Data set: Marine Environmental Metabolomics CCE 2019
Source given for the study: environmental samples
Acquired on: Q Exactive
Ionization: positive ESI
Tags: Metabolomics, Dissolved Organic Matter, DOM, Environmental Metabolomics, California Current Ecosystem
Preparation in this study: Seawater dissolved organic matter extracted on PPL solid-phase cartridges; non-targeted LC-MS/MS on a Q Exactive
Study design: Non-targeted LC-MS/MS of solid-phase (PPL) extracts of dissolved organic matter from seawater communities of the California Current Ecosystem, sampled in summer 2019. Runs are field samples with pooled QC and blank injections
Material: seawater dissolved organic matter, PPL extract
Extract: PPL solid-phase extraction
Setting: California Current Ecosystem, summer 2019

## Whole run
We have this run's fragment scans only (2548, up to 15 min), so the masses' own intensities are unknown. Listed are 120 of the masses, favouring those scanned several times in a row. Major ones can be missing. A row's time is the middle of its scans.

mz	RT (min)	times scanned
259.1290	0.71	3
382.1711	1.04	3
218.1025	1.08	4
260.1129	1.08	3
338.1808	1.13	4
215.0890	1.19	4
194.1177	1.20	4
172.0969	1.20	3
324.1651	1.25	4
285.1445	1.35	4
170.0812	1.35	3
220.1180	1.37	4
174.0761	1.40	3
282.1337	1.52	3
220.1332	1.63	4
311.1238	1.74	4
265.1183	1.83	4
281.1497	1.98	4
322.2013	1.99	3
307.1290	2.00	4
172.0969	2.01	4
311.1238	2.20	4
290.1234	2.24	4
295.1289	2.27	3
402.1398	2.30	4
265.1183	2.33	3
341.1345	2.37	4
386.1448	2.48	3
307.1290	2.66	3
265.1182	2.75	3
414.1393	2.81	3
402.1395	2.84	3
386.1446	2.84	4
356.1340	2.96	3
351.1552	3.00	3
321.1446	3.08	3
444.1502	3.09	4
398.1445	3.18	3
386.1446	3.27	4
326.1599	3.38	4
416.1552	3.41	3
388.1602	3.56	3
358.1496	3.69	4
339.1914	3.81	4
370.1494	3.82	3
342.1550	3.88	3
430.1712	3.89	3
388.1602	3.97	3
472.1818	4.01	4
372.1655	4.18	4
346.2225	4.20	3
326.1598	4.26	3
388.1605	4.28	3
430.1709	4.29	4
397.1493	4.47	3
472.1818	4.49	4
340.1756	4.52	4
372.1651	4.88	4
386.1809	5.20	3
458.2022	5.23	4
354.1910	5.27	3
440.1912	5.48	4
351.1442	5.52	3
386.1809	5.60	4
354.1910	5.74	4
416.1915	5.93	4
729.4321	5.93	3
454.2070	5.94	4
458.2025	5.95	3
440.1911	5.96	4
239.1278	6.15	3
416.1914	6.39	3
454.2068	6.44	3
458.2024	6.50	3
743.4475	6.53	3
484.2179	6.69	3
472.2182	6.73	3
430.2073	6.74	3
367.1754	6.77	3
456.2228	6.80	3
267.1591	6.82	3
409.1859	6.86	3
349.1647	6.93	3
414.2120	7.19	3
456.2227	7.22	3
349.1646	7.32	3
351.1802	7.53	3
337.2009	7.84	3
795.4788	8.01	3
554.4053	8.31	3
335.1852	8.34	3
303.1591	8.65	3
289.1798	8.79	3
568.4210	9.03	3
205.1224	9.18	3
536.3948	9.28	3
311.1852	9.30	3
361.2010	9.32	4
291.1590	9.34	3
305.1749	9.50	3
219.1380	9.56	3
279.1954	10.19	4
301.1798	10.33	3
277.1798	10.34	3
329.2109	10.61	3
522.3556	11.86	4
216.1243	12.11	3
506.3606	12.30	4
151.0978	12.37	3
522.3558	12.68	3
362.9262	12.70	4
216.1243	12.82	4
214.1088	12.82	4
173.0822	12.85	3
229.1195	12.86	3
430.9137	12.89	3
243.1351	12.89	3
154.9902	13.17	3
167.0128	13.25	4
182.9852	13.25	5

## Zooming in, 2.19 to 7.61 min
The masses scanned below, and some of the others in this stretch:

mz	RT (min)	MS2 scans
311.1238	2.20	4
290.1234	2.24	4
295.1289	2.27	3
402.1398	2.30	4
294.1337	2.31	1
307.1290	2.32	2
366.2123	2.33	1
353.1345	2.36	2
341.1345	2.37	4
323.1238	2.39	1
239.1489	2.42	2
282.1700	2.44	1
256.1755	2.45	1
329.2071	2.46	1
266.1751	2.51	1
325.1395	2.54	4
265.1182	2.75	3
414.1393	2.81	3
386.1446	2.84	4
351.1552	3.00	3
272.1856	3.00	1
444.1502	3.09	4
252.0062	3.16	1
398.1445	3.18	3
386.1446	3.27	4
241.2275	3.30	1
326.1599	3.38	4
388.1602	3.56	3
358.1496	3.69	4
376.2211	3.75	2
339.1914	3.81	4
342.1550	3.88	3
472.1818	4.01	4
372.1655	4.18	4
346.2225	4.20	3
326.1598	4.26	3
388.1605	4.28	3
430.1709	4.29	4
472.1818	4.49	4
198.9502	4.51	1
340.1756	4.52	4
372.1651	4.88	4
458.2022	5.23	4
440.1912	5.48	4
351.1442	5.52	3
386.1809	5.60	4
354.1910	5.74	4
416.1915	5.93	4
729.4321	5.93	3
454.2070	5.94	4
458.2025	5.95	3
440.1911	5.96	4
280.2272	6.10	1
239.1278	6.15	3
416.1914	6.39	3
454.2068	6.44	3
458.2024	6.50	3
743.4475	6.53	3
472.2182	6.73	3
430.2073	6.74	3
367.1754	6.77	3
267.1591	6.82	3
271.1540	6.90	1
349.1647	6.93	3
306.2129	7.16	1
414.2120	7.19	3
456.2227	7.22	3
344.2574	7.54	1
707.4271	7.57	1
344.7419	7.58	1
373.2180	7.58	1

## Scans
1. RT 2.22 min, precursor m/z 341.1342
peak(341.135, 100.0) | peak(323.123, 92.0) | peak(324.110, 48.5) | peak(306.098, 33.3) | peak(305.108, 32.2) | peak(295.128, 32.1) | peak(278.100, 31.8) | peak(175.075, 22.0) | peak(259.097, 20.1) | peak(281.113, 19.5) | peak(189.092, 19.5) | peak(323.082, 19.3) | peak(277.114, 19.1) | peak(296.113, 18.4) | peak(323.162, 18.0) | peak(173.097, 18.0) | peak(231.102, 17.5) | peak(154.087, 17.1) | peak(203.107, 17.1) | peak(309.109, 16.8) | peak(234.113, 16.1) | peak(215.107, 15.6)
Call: Composition C15H21N2O7+; not identified further. (p = 0.95).
Assigned peaks:
154.087: C8H12NO2+
173.097: C12H13O+
175.075: C11H11O2+
189.092: C12H13O2+
203.107: C13H15O2+
215.107: C14H15O2+
231.102: C14H15O3+
234.113: C13H16NO3+
296.113: C14H18NO6+ (CH3NO lost)
306.098: C15H16NO6+ (H2O + NH3 lost)
309.109: C14H17N2O6+ (CH4O lost)
341.135: precursor

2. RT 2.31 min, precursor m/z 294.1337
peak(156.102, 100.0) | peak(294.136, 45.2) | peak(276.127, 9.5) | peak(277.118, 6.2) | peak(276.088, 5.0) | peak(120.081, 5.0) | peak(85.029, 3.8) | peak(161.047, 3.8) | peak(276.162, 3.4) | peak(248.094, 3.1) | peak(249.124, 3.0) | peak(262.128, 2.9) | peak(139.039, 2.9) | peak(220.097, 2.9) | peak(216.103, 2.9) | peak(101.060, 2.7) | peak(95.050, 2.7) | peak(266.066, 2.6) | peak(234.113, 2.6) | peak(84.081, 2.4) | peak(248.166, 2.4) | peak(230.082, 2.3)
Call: C15H20NO5+; most likely C15H19NO5 as [M+H]+. No structure assigned. (p = 0.84).
Assigned peaks:
120.081: C8H10N+
156.102: C8H14NO2+
294.136: precursor

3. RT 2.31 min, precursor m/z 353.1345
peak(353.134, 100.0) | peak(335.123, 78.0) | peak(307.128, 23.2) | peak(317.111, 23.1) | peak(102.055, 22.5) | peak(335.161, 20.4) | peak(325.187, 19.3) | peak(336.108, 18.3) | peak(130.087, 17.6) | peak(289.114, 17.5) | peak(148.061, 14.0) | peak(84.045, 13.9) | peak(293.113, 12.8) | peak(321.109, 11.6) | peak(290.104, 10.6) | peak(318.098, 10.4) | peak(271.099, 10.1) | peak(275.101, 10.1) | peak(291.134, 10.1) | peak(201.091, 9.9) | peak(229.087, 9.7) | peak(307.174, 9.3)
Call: Best ion formula, uncertain: C16H21N2O7+. (p = 0.57).
Assigned peaks:
84.045: C4H6NO+
102.055: C4H8NO2+
130.087: C6H12NO2+
148.061: C5H10NO4+
201.091: C13H13O2+
229.087: C14H13O3+
275.101: C11H17NO7+•
290.104: C15H16NO5+ (CH5NO2 lost)
291.134: C15H19N2O4+ (CH2O3 lost)
293.113: C14H17N2O5+ (C2H4O2 lost)
318.098: C16H16NO6+ (H2O + NH3 lost)
321.109: C15H17N2O6+ (CH4O lost)
353.134: precursor

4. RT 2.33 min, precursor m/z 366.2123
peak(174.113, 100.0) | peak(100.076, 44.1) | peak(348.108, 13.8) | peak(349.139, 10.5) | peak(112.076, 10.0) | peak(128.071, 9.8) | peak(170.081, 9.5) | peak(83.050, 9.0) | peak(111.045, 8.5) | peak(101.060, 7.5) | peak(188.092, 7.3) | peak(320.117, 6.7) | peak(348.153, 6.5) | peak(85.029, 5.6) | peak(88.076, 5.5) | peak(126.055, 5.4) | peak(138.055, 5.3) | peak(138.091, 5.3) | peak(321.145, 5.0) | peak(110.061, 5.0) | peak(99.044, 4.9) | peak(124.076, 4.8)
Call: C16H32NO8+; most likely C16H31NO8 as [M+H]+. No structure assigned. (p = 0.88). Class: Organooxygen compounds.
Assigned peaks:
83.050: C5H7O+
85.029: C4H5O2+
88.076: C4H10NO+
99.044: C5H7O2+
100.076: C5H10NO+
101.060: C5H9O2+
110.061: C6H8NO+
111.045: C6H7O2+
112.076: C6H10NO+
124.076: C7H10NO+
126.055: C6H8NO2+
128.071: C6H10NO2+
138.055: C7H8NO2+
138.091: C8H12NO+
170.081: C8H12NO3+
174.113: C8H16NO3+
188.092: C8H14NO4+

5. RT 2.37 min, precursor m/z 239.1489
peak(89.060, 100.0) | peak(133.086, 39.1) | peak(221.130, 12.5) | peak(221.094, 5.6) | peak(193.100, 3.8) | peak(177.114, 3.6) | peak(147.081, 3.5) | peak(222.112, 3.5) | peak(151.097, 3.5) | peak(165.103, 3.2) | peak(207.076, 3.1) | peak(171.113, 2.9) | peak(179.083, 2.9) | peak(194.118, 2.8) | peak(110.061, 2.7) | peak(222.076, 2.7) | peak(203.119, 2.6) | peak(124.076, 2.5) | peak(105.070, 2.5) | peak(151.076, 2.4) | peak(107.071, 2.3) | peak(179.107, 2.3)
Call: [M+H]+ of C10H22O6, probably pentaethylene glycol, OCCOCCOCCOCCOCCO. (p = 0.76). Class: Organooxygen compounds.
Ranked candidates for C10H22O6 [M+H]+:
pentaethylene glycol, OCCOCCOCCOCCOCCO 76%
none of these 24%
Assigned peaks:
89.060: C4H9O2+ (piece *CCOCCO)

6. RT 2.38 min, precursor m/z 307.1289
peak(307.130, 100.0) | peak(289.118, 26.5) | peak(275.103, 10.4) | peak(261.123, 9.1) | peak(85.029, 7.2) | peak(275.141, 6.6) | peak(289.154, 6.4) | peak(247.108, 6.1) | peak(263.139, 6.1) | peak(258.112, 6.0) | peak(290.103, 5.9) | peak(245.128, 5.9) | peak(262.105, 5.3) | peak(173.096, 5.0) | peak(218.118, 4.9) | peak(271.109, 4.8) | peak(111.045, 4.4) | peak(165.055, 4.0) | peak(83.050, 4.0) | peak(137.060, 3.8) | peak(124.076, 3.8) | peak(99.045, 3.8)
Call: Best ion formula, uncertain: C15H19N2O5+. (p = 0.85).
Assigned peaks:
83.050: C5H7O+
85.029: C4H5O2+
99.045: C5H7O2+
111.045: C6H7O2+
124.076: C7H10NO+
137.060: C8H9O2+
165.055: C9H9O3+
173.096: C12H13O+
218.118: C13H16NO2+ (C2H3NO3 lost)
247.108: C13H15N2O3+ (C2H4O2 lost)
263.139: C14H19N2O3+ (CO2 lost)
271.109: C15H15N2O3+ (2 H2O lost)
275.103: C14H15N2O4+ (CH4O lost)
290.103: C15H16NO5+ (NH3 lost)
307.130: precursor

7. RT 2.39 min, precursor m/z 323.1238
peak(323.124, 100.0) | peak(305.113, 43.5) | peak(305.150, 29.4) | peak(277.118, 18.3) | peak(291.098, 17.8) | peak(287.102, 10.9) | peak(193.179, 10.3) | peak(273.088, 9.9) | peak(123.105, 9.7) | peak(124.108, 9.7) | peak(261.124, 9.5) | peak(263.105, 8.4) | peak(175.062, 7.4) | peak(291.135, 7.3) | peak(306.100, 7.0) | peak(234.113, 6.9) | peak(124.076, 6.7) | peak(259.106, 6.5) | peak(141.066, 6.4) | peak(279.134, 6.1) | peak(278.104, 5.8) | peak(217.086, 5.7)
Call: Composition C15H19N2O6+; not identified further.

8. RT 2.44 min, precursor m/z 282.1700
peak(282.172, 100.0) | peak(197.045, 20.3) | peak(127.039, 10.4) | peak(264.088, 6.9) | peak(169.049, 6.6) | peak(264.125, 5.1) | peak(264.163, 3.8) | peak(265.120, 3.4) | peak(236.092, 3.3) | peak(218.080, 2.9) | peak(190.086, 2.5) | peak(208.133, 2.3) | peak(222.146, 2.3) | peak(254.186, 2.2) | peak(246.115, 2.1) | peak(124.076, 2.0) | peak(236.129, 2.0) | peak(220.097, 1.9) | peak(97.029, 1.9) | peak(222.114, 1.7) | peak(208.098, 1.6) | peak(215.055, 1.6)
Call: Composition C15H24NO4+; not identified further.

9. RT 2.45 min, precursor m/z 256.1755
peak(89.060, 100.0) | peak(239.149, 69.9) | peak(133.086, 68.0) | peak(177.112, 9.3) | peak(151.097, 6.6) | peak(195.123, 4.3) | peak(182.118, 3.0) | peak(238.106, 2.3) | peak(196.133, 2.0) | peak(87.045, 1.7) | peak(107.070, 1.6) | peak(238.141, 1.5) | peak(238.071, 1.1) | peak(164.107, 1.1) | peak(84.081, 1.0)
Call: Elutes with scan 5, and the two masses fit one molecule, C10H22O6, as [M+H]+ there and [M+NH4]+ here. C10H22O6, seen as [M+NH4]+; assigned to pentaethylene glycol, OCCOCCOCCOCCOCCO. (p = 0.91). Class: Organooxygen compounds.
Ranked candidates for C10H22O6 [M+NH4]+:
pentaethylene glycol, OCCOCCOCCOCCOCCO 91%
none of these 9%
Assigned peaks:
89.060: C4H9O2+ (piece *CCOCCO)
151.097: C6H15O4+ (piece *OCCOCCOCCO)
177.112: C8H17O4+ (piece *CCOCCOCCOCCO)
195.123: C8H19O5+ (piece *OCCOCCOCCOCCO)
239.149: C10H23O6+ (NH3 lost)

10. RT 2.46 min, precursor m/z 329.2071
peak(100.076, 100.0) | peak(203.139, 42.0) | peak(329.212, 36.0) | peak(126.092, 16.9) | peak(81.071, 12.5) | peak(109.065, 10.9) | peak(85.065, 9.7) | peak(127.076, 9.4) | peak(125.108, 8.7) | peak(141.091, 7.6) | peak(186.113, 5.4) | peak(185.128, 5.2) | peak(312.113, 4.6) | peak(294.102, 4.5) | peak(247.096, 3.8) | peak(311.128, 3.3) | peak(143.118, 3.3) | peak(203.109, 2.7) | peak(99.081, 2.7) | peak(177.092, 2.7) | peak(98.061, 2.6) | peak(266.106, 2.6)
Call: Best ion formula, uncertain: C16H29N2O5+. (p = 0.79).
Assigned peaks:
81.071: C6H9+
85.065: C5H9O+
100.076: C5H10NO+
109.065: C7H9O+
125.108: C7H13N2+
126.092: C7H12NO+
127.076: C7H11O2+
141.091: C8H13O2+
185.128: C9H17N2O2+
186.113: C9H16NO3+
203.139: C9H19N2O3+
329.212: precursor

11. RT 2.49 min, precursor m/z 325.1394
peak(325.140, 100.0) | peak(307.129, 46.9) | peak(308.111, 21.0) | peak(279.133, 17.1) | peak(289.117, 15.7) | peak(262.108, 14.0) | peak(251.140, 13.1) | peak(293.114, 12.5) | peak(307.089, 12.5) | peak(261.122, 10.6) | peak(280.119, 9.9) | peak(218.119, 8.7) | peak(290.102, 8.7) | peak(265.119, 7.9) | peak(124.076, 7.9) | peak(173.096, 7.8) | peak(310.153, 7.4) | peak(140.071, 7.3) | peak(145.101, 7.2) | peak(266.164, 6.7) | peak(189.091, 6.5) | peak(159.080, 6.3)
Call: Composition C15H21N2O6+; not identified further. (p = 0.98).
Assigned peaks:
124.076: C7H10NO+
140.071: C7H10NO2+
159.080: C11H11O+
173.096: C12H13O+
189.091: C12H13O2+
218.119: C13H16NO2+
251.140: C13H19N2O3+ (C2H2O3 lost)
262.108: C14H16NO4+ (CH5NO2 lost)
265.119: C13H17N2O4+ (C2H4O2 lost)
280.119: C14H18NO5+ (CH3NO lost)
293.114: C14H17N2O5+ (CH4O lost)
325.140: precursor

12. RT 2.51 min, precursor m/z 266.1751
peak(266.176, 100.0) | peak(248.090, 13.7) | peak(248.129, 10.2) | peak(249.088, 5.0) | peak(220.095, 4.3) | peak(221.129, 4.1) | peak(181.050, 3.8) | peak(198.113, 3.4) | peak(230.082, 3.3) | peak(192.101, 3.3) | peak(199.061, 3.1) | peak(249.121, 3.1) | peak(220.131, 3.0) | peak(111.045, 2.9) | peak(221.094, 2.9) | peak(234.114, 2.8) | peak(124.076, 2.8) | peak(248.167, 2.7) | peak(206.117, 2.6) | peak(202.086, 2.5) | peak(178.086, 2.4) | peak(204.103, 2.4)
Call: Composition C15H24NO3+; not identified further.

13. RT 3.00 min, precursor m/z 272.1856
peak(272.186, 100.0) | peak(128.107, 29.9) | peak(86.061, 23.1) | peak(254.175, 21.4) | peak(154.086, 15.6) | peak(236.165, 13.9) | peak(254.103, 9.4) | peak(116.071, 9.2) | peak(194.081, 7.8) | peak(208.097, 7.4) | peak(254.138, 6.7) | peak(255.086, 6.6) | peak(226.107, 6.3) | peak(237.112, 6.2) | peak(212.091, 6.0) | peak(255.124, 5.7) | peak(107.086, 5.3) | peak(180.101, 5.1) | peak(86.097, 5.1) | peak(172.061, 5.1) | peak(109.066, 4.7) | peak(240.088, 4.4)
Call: Best ion formula, uncertain: C14H26NO4+. (p = 0.86).
Assigned peaks:
86.061: C4H8NO+
86.097: C5H12N+
107.086: C8H11+
109.066: C7H9O+
116.071: C5H10NO2+
128.107: C7H14NO+
154.086: C8H12NO2+
172.061: C7H10NO4+
236.165: C14H22NO2+ (2 H2O lost)
254.175: C14H24NO3+ (H2O lost)
272.186: precursor

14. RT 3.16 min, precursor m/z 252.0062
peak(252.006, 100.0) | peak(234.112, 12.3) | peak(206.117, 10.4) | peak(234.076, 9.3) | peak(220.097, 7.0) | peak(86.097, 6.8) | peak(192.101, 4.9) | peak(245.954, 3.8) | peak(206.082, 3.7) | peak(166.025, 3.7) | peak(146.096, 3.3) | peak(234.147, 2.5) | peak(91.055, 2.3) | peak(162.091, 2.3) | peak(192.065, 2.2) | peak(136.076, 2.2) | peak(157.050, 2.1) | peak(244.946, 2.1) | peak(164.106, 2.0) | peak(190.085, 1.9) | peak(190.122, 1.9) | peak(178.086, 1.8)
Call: Low-mass fragments fit 166.025 C6H4N3O3+. Formula: undetermined. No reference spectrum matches.

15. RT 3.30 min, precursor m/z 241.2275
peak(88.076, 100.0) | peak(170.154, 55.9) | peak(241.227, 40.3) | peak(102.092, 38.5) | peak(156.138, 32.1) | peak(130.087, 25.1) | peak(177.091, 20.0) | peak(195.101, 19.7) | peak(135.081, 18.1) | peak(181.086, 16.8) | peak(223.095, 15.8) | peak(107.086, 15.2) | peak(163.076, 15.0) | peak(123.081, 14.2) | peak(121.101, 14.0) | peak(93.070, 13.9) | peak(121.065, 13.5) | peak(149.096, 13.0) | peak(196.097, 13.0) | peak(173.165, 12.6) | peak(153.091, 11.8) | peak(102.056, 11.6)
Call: Best ion formula, uncertain: C14H29N2O+. The call may need more than this one scan. (p = 0.50).
Assigned peaks:
88.076: C4H10NO+
93.070: C7H9+
102.092: C5H12NO+
107.086: C8H11+
121.065: C8H9O+
121.101: C9H13+
123.081: C8H11O+
156.138: C9H18NO+ (C5H11N lost)
170.154: C10H20NO+ (C4H9N lost)
173.165: C9H21N2O+ (C5H8 lost)
241.227: precursor

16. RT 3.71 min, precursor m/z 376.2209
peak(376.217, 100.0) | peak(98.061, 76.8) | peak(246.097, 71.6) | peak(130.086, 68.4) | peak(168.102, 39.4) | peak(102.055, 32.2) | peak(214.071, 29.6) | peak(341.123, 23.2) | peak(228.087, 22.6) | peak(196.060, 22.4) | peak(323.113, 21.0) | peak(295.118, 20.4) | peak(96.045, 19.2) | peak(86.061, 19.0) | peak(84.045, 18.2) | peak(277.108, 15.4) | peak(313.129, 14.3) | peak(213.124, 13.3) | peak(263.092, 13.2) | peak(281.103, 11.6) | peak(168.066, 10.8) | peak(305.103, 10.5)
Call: Low-mass fragments fit 168.066 C8H10NO3+, 130.086 C6H12NO2+, 102.055 C4H8NO2+, 98.061 C5H8NO+, 96.045 C5H6NO+, 86.061 C4H8NO+, 84.045 C4H6NO+. Formula: undetermined. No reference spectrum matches.

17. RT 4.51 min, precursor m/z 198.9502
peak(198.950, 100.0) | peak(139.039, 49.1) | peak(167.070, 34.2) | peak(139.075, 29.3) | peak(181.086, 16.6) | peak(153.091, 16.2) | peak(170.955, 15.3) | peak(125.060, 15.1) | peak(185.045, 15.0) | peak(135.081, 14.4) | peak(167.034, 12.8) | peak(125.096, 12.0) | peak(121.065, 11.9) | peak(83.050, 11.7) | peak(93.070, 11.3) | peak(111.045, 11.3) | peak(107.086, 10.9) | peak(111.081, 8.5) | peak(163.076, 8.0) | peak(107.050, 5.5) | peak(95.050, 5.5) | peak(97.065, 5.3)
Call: Losses from the precursor: CO to 170.955. Formula: undetermined. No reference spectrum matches.

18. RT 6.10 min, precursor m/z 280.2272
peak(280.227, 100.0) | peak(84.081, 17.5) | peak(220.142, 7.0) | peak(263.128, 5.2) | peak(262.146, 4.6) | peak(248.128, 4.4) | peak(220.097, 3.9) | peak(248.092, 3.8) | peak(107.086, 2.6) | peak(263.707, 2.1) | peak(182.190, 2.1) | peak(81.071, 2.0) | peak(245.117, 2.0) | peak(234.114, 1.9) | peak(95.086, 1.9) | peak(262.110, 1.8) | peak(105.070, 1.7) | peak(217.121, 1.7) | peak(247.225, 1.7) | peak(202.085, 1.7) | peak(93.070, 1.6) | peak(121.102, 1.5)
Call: Best ion formula, uncertain: C17H30NO2+.

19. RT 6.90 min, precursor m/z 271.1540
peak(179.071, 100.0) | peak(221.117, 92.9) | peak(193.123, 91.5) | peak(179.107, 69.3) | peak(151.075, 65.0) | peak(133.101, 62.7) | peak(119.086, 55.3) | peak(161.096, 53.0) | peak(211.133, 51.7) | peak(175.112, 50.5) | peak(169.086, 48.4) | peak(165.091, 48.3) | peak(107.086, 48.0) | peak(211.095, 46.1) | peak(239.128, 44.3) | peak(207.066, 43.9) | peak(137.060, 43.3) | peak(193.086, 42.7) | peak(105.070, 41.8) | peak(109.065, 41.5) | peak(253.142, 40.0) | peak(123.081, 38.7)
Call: C14H23O5+; most likely C14H22O5 as [M+H]+. No structure assigned. (p = 0.93).
Assigned peaks:
105.070: C8H9+
107.086: C8H11+
109.065: C7H9O+
119.086: C9H11+
123.081: C8H11O+
137.060: C8H9O2+
151.075: C9H11O2+
161.096: C11H13O+
165.091: C10H13O2+
169.086: C9H13O3+
175.112: C12H15O+
179.107: C11H15O2+ (C3H8O3 lost)
193.086: C11H13O3+
193.123: C12H17O2+ (C2H6O3 lost)
211.133: C12H19O3+ (C2H4O2 lost)
221.117: C13H17O3+
239.128: C13H19O4+ (CH4O lost)

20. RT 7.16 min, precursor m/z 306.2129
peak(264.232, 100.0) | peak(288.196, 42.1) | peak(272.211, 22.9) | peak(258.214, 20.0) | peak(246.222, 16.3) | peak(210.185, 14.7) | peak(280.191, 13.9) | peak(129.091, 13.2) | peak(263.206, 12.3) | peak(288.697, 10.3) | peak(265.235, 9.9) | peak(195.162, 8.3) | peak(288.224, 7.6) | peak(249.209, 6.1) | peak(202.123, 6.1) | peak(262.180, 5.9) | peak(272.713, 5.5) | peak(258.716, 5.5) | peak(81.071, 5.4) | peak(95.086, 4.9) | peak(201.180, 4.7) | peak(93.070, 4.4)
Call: Low-mass fragments fit 81.071 C6H9+. Formula: undetermined. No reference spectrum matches.

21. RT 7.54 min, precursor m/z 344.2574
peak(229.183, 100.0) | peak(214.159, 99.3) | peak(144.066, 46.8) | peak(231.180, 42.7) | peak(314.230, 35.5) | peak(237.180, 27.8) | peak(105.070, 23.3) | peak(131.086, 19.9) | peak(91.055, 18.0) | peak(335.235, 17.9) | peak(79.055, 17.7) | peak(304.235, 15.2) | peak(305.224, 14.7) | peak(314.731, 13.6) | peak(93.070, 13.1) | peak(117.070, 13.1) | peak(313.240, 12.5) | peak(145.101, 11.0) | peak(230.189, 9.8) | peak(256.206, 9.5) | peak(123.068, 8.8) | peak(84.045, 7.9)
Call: Low-mass fragments fit 144.066 C6H10NO3+, 131.086 C10H11+, 117.070 C9H9+, 105.070 C8H9+, 93.070 C7H9+, 91.055 C7H7+, 84.045 C4H6NO+, 79.055 C6H7+. Formula: undetermined. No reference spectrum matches.

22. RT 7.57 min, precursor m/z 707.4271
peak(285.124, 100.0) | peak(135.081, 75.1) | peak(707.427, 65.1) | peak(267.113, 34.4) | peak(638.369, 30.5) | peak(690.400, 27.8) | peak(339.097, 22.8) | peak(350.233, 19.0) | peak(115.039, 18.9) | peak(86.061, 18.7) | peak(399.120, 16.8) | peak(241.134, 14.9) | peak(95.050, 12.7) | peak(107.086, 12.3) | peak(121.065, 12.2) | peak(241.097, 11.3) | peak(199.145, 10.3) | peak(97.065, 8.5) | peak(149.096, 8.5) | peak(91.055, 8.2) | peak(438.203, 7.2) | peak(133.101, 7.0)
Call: Low-mass fragments fit 149.096 C10H13O+, 135.081 C9H11O+, 121.065 C8H9O+, 115.039 C5H7O3+, 107.086 C8H11+, 97.065 C6H9O+, 95.050 C6H7O+, 91.055 C7H7+, 86.061 C4H8NO+. Formula candidates: C33H63N4O10S+, score 0.09. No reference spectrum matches.

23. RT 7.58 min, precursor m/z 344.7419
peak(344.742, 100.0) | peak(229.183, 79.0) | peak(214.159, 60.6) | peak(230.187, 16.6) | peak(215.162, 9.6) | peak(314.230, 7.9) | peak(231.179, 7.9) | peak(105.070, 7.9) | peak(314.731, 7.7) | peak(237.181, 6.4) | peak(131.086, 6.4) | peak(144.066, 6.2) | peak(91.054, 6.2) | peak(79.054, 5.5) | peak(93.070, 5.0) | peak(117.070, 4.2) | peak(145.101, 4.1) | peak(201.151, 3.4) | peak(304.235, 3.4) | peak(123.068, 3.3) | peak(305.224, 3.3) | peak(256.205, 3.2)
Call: Low-mass fragments fit 144.066 C6H10NO3+, 131.086 C10H11+, 117.070 C9H9+, 105.070 C8H9+, 93.070 C7H9+, 79.054 C6H7+. Formula: undetermined. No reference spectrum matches.

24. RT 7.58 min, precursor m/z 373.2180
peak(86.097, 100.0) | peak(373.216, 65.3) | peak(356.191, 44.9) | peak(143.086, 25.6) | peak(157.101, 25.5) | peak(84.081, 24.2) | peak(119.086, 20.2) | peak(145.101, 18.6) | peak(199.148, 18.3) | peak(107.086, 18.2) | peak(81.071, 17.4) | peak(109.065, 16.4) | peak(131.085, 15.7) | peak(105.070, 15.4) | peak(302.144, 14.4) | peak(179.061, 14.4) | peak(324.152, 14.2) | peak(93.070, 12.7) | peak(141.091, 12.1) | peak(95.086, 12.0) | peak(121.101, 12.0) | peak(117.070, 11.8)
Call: Low-mass fragments fit 143.086 C11H11+, 141.091 C8H13O2+, 131.085 C10H11+, 121.101 C9H13+, 119.086 C9H11+, 117.070 C9H9+, 109.065 C7H9O+, 107.086 C8H11+, 105.070 C8H9+, 95.086 C7H11+, 93.070 C7H9+, 86.097 C5H12N+, 84.081 C5H10N+, 81.071 C6H9+. Formula: undetermined. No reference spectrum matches.

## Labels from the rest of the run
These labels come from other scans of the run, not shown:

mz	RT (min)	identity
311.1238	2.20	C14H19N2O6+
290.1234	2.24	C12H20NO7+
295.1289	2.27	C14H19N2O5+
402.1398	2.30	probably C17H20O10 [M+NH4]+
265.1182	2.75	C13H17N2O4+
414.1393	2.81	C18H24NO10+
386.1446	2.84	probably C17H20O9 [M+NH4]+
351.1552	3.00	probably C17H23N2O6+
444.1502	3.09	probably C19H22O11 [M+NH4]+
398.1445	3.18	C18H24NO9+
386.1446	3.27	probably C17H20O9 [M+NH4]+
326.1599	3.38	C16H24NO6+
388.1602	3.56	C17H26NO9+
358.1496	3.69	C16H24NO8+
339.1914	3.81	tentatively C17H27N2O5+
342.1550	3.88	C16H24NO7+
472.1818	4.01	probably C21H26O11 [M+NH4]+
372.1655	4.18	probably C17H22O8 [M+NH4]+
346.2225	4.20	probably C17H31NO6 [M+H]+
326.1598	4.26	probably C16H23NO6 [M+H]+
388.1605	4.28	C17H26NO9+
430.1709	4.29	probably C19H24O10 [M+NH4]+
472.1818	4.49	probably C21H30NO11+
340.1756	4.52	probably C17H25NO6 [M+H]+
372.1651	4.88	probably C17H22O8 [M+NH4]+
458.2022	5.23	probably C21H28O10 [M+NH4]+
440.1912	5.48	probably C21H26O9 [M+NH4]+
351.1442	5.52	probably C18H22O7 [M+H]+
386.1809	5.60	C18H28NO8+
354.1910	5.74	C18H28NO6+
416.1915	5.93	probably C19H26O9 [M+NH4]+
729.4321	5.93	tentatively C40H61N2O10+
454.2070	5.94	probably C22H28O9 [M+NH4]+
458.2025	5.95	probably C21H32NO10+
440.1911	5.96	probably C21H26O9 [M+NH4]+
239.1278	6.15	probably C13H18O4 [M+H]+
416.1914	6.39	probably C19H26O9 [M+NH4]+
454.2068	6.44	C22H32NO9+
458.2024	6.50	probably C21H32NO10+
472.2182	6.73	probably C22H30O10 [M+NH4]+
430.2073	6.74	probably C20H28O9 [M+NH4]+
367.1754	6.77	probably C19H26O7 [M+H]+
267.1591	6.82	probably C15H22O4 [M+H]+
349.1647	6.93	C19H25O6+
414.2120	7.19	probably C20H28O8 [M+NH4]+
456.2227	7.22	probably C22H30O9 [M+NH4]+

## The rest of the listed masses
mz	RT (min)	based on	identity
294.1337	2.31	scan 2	probably C15H19NO5 [M+H]+
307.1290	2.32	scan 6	tentatively C15H19N2O5+
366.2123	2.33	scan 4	probably C16H31NO8 [M+H]+
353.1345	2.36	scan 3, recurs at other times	tentatively C16H21N2O7+ (perhaps background, or a peak's tail)
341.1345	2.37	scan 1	C15H21N2O7+
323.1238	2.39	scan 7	probably C15H19N2O6+
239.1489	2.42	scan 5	likely pentaethylene glycol, C10H22O6 [M+H]+, usually a lab contaminant
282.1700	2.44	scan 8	probably C15H24NO4+
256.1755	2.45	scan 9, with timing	probably [M+NH4]+ of the molecule that gives 239.1489 (likely pentaethylene glycol), usually a lab contaminant
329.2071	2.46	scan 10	tentatively C16H29N2O5+
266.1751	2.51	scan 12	probably C15H24NO3+
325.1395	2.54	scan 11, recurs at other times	C15H21N2O6+ (perhaps background, or a peak's tail)
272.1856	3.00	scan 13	tentatively C14H26NO4+
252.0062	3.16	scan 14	unlabelled
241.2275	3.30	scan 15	tentatively C14H29N2O+
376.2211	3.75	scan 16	unlabelled
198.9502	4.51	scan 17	unlabelled
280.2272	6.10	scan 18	tentatively C17H30NO2+
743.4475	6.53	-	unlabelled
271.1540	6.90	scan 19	probably C14H22O5 [M+H]+
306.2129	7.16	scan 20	unlabelled
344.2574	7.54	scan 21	unlabelled
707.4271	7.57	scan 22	unlabelled
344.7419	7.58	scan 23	unlabelled
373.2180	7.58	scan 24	unlabelled

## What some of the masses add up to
- At 2.42 min, 2 masses probably come from one molecule, likely pentaethylene glycol (C10H22O6), usually a lab contaminant: 239.1489 [M+H]+ and 256.1755 [M+NH4]+.